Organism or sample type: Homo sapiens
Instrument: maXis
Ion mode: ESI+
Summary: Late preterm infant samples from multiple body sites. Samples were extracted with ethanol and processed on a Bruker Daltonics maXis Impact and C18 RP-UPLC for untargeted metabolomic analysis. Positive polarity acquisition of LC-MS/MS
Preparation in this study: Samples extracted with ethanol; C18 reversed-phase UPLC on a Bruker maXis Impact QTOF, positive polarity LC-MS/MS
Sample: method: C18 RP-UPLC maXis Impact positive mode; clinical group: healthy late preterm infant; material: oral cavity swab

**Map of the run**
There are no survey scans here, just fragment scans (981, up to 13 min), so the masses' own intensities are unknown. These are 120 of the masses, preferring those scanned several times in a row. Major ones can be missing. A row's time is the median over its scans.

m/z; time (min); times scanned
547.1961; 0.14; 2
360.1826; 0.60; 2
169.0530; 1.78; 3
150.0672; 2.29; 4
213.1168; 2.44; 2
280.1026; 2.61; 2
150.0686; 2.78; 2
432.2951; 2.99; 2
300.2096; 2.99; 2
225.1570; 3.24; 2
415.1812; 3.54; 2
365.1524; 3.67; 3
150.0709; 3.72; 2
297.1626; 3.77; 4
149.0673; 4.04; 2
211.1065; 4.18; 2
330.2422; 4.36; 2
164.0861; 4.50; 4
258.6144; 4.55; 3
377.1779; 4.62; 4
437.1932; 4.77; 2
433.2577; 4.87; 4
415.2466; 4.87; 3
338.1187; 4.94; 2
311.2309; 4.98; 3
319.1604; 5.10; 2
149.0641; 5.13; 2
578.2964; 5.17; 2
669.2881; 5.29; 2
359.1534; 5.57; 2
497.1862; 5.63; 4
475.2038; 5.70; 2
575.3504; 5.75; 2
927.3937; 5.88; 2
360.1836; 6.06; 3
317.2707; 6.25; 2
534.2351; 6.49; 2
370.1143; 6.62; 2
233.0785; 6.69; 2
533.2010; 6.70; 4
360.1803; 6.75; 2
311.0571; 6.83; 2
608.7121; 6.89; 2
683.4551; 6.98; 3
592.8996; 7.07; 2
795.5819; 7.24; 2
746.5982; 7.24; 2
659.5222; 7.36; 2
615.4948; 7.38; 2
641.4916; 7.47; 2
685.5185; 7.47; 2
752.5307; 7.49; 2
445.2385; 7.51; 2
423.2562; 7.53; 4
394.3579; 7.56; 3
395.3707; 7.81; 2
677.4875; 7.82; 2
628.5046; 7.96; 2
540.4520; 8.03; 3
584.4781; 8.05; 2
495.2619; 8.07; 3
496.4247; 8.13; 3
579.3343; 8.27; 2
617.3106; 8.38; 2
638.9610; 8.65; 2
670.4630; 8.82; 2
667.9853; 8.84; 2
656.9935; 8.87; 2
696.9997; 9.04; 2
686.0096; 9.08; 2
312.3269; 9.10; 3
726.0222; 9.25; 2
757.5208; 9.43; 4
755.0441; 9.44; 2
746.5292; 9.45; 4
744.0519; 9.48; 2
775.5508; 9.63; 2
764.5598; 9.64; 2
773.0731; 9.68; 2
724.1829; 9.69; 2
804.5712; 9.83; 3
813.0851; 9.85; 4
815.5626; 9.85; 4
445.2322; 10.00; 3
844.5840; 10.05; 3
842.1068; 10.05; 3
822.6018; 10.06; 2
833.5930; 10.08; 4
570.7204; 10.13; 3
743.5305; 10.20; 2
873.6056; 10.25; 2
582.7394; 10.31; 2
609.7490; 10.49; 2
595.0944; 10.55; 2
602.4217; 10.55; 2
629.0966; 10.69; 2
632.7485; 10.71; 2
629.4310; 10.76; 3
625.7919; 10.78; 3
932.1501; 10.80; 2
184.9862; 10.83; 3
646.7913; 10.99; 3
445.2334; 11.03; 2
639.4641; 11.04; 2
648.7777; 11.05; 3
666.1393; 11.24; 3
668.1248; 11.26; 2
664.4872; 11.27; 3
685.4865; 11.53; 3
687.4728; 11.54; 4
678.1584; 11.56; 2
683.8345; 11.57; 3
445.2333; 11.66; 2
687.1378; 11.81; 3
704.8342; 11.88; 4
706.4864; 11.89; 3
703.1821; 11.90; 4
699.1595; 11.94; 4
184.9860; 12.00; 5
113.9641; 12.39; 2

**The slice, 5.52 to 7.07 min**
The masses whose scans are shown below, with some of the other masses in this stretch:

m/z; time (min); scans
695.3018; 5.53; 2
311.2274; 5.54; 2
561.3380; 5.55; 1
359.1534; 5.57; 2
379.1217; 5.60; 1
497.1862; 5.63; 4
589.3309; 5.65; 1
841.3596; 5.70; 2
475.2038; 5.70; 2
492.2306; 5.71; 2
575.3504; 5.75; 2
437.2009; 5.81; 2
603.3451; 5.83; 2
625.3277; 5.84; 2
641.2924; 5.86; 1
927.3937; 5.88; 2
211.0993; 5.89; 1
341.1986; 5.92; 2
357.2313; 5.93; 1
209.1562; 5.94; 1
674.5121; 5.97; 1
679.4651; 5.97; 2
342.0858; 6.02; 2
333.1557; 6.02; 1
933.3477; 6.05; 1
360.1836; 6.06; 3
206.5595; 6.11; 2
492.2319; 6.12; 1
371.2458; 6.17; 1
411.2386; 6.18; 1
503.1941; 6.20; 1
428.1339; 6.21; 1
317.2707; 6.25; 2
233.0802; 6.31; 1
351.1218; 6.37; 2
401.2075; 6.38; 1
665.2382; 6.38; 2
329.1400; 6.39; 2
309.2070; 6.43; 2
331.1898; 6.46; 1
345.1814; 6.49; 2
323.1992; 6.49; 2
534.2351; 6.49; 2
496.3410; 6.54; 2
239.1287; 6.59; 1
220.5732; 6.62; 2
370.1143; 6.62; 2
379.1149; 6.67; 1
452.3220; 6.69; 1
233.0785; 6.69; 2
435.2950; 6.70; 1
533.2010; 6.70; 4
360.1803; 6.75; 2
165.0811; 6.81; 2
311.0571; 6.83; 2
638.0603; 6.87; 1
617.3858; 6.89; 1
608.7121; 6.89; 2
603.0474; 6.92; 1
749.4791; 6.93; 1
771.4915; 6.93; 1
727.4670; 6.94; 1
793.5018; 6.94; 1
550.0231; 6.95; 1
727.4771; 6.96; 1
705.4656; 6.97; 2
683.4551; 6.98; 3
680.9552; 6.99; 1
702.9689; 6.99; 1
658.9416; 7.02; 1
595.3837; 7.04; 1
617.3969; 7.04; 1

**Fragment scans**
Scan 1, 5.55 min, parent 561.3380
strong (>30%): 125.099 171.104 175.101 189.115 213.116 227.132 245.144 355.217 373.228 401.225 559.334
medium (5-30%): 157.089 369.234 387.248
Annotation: Not annotated.

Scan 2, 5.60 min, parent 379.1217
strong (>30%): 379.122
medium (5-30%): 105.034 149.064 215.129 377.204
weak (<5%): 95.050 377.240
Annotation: Tentative formulas, best first: C19H23O6S+ 0.16.

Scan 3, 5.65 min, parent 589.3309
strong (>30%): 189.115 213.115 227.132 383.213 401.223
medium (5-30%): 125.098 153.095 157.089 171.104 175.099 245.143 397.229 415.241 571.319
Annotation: Losses from the precursor: H2O to 571.319. Fragments with one fitting formula: 125.098 C8H13O+.

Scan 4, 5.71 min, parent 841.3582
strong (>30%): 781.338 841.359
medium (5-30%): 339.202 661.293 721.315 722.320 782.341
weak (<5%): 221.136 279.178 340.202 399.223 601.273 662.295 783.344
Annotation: Losses from the precursor: C2H4O2 to 781.338, C6H12O6 to 661.293.

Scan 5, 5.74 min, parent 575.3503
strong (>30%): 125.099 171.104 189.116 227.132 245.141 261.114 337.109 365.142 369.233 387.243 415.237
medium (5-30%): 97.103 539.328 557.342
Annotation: Tentative composition C29H51O11+. A better scan would help confirm this. Much of the strong signal is not assigned to this ion.

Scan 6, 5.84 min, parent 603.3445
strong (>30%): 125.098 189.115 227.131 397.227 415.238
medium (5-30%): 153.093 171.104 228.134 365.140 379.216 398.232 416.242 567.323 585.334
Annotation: Tentative composition C30H51O12+.
Fragment ions: 585.334 C30H49O11+; 567.323 C30H47O10+; 415.238 C21H35O8+; 397.227 C21H33O7+; 379.216 C21H31O6+; 153.093 C9H13O2+; 125.098 C8H13O+

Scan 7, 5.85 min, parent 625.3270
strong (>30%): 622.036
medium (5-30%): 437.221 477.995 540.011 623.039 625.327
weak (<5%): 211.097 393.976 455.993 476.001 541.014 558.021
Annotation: Tentative composition C30H50NaO12+. A better scan would help confirm this. Much of the strong signal is not assigned to this ion.

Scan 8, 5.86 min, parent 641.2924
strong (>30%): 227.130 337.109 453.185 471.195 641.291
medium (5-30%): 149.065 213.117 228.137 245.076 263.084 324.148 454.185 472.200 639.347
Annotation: Tentative composition C30H50KO12+.
Fragment ions: 641.291 precursor; 471.195 C21H36KO9+; 453.185 C21H34KO8+; 245.076 C16H14K+; 227.130 C12H19O4+

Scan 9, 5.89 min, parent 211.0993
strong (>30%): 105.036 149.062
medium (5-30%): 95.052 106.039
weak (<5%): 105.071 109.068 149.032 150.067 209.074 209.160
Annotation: Tentative composition C11H15O4+. A better scan would help confirm this. Much of the strong signal is not assigned to this ion.

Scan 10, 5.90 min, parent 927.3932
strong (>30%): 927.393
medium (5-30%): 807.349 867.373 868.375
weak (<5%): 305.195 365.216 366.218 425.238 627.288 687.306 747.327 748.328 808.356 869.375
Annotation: Losses from the precursor: C2H4O2 to 867.373, C6H12O6 to 747.327.

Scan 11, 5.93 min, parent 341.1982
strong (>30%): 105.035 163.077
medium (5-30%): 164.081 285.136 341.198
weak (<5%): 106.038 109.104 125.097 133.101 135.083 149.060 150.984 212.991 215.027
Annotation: Tentative formulas, best first: C19H25N4O2+ 0.23.

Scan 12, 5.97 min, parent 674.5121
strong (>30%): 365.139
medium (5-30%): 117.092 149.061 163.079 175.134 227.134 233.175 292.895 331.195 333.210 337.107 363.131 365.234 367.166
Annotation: Tentative formulas, best first: C37H73NO7P+ 0.51. If right, neutral C37H72NO7P, [M+H]+. Under C37H73NO7P+: assigned ions: 233.175 C12H25O4+, 175.134 C9H19O3+, 149.061 C9H9O2+, 117.092 C6H13O2+.

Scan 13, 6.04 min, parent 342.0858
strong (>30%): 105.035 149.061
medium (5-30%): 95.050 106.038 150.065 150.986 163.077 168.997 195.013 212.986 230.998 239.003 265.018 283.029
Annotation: Tentative formulas, best first: C11H21ClN3O5S+ 0.25.

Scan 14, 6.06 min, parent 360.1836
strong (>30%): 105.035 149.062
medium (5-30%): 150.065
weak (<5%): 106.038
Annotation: Tentative composition C20H26NO5+.
Fragment ions: 149.062 C9H9O2+; 105.035 C7H5O+

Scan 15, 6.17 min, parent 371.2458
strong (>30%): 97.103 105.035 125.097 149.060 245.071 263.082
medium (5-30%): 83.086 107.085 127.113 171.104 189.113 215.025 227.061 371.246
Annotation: Fragments with one fitting formula: 97.103 C7H13+, 83.086 C6H11+.

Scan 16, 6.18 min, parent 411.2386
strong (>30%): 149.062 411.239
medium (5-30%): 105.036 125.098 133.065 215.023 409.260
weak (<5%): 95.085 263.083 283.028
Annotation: Tentative composition C20H36NaO7+.
Fragment ions: 411.239 precursor; 149.062 C9H9O2+; 133.065 C9H9O+; 125.098 C8H13O+; 95.085 C7H11+

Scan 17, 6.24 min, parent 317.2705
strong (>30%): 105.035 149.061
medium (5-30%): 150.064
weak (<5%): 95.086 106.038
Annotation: Likely formula C18H36O4 ([M+H]+, ion C18H37O4+).

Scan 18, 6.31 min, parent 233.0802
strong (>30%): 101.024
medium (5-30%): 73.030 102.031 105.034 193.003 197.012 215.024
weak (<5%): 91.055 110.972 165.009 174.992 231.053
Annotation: [M+Na]+ of C11H14O4, probably 2-(2-Hydroxyethoxy)ethyl benzoate, O=C(OCCOCCO)c1ccccc1. Class: Benzene and substituted derivatives. This ion alone may not settle the call.
Fragment ions: 105.034 C7H5O+ benzoyl; 101.024 C4H5O3+; 91.055 C7H7+; 73.030 C3H5O2+

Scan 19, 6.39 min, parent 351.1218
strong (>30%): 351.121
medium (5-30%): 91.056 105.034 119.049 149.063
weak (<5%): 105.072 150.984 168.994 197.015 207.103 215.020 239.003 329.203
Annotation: The ion is C21H19O5+. A better scan would help confirm this.

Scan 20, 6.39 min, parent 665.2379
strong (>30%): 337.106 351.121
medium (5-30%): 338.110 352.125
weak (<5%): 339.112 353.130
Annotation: Tentative formulas, best first: C39H37O10+ 0.15.

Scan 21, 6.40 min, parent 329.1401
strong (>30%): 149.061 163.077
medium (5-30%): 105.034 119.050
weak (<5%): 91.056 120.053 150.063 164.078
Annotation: Tentatively 2-(2-benzoyloxyethoxy)ethyl 4-methylbenzoate, Cc1ccc(C(=O)OCCOCCOC(=O)c2ccccc2)cc1 (C19H20O5, [M+H]+).
Fragment ions: 163.077 C10H11O2+; 149.061 C9H9O2+; 119.050 C8H7O+; 105.034 C7H5O+
Structure candidates for C19H20O5 [M+H]+, most likely first: 0.61 2-(2-benzoyloxyethoxy)ethyl 4-methylbenzoate, Cc1ccc(C(=O)OCCOCCOC(=O)c2ccccc2)cc1; 0.39 not listed

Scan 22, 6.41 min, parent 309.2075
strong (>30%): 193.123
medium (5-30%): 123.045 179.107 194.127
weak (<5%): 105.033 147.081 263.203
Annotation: Likely formula C18H28O4 ([M+H]+, ion C18H29O4+).
Fragment ions: 193.123 C12H17O2+; 179.107 C11H15O2+; 123.045 C7H7O2+

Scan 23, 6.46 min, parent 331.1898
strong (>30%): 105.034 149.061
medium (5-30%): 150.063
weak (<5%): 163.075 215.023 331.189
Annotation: Elutes with scan 22, and the two masses fit one molecule, C18H28O4, as [M+H]+ there and [M+Na]+ here. Tentatively 2-(2-heptoxyethoxy)ethyl benzoate, CCCCCCCOCCOCCOC(=O)c1ccccc1 (C18H28O4, [M+Na]+).
Fragment ions: 331.189 precursor; 149.061 C9H9O2+; 105.034 C7H5O+
Structure candidates for C18H28O4 [M+Na]+, most likely first: 0.58 2-(2-heptoxyethoxy)ethyl benzoate, CCCCCCCOCCOCCOC(=O)c1ccccc1; 0.42 not listed

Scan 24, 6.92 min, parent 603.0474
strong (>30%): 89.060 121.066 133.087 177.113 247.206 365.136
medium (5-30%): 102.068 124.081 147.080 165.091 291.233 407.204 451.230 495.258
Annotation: Fragments with one fitting formula: 89.060 C4H9O2+.

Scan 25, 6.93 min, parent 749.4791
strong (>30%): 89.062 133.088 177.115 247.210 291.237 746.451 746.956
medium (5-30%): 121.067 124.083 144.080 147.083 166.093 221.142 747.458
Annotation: Fragments with one fitting formula: 89.062 C4H9O2+.

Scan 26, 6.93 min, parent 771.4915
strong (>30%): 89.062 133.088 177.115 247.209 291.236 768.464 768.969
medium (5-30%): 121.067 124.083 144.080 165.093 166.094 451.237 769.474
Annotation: Fragments with one fitting formula: 89.062 C4H9O2+.

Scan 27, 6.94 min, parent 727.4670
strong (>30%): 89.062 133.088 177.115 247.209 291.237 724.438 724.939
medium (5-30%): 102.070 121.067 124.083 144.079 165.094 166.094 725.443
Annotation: Tentative composition C37H68NaO12+. This ion alone may not settle the call.

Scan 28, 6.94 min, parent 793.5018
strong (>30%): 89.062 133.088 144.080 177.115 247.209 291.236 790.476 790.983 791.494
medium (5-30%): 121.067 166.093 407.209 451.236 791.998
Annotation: Fragments with one fitting formula: 89.062 C4H9O2+.

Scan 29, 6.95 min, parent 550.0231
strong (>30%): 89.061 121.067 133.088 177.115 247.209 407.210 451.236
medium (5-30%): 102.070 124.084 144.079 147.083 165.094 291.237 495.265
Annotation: Fragments with one fitting formula: 89.061 C4H9O2+.

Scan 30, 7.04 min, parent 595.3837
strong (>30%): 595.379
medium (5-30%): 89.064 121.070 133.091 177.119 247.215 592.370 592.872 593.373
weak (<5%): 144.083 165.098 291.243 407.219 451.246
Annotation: Tentative composition C31H56NaO9+. A better scan would help confirm this.

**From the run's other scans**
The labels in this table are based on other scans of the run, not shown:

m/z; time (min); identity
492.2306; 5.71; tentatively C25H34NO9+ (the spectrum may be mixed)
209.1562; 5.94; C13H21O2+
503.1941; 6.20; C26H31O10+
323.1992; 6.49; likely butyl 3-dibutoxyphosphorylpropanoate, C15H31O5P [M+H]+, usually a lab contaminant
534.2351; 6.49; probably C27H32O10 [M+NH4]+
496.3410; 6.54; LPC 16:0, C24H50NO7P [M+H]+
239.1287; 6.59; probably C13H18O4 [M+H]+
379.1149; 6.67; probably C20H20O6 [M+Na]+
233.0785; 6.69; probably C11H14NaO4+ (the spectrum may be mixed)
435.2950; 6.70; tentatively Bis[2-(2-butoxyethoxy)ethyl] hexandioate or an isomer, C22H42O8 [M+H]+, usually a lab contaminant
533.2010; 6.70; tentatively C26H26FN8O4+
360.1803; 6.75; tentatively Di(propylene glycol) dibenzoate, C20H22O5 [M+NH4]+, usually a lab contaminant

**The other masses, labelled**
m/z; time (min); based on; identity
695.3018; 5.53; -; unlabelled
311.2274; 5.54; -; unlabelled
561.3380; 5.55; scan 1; unlabelled
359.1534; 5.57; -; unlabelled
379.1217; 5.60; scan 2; unlabelled
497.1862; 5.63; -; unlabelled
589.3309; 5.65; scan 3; unlabelled
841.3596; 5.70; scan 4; unlabelled
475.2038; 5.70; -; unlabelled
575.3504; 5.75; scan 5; tentatively C29H51O11+ (the spectrum may be mixed)
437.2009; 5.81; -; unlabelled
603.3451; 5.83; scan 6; tentatively C30H51O12+
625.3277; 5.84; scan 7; tentatively C30H50NaO12+ (the spectrum may be mixed)
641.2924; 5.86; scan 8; tentatively C30H50KO12+
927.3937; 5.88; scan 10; unlabelled
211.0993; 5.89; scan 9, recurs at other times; tentatively C11H15O4+ (the spectrum may be mixed) (perhaps background, or a peak's tail)
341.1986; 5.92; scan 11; unlabelled
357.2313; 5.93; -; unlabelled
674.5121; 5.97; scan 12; unlabelled
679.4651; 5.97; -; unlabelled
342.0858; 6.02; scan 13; unlabelled
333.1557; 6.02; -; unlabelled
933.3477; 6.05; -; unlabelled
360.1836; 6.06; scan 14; tentatively C20H26NO5+
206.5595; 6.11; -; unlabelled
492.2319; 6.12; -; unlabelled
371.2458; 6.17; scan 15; unlabelled
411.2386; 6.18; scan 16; tentatively C20H36NaO7+
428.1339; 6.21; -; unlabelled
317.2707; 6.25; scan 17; probably C18H36O4 [M+H]+
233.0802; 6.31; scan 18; likely 2-(2-Hydroxyethoxy)ethyl benzoate, C11H14O4 [M+Na]+, usually a lab contaminant
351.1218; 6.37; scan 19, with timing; probably C21H19O5+, though it may just be [M+Na]+ of the molecule that gives 329.1400 (tentatively 2-(2-benzoyloxyethoxy)ethyl 4-methylbenzoate), usually a lab contaminant
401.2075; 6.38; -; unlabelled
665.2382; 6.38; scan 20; unlabelled
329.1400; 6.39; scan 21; tentatively 2-(2-benzoyloxyethoxy)ethyl 4-methylbenzoate, C19H20O5 [M+H]+, usually a lab contaminant
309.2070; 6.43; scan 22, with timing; probably [M+H]+ of the molecule that gives 331.1898 (tentatively 2-(2-heptoxyethoxy)ethyl benzoate), usually a lab contaminant
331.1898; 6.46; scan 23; tentatively 2-(2-heptoxyethoxy)ethyl benzoate, C18H28O4 [M+Na]+, usually a lab contaminant
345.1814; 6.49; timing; probably [M+Na]+ of the molecule that gives 323.1992 (likely butyl 3-dibutoxyphosphorylpropanoate), usually a lab contaminant
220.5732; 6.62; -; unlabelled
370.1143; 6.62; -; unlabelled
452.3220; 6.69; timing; probably [M+NH4]+ of the molecule that gives 435.2950 (tentatively Bis[2-(2-butoxyethoxy)ethyl] hexandioate or an isomer), usually a lab contaminant
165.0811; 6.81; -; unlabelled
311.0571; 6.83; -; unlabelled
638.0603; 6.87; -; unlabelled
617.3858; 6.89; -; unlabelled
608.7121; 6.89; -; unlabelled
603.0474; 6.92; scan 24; unlabelled
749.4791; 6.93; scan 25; unlabelled
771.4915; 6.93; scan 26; unlabelled
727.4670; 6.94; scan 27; tentatively C37H68NaO12+
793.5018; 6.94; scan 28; unlabelled
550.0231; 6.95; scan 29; unlabelled
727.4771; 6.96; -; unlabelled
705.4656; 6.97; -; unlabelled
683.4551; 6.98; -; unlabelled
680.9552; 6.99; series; probably a PEG-type polymer or detergent, in a series 44.026 Da apart in neutral mass
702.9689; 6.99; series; probably a PEG-type polymer or detergent, in a series 44.026 Da apart in neutral mass
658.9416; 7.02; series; probably a PEG-type polymer or detergent, in a series 44.026 Da apart in neutral mass
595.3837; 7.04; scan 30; tentatively C31H56NaO9+
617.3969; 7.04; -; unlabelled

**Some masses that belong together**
- At 6.46 min, 2 masses probably come from one molecule, tentatively 2-(2-heptoxyethoxy)ethyl benzoate (C18H28O4), usually a lab contaminant: 331.1898 [M+Na]+ and 309.2070 [M+H]+.
- At 6.49 min, 2 masses probably come from one molecule, likely butyl 3-dibutoxyphosphorylpropanoate (C15H31O5P), usually a lab contaminant: 323.1992 [M+H]+ and 345.1814 [M+Na]+.
- At 6.70 min, 2 masses probably come from one molecule, tentatively Bis[2-(2-butoxyethoxy)ethyl] hexandioate or an isomer (C22H42O8), usually a lab contaminant: 435.2950 [M+H]+ and 452.3220 [M+NH4]+.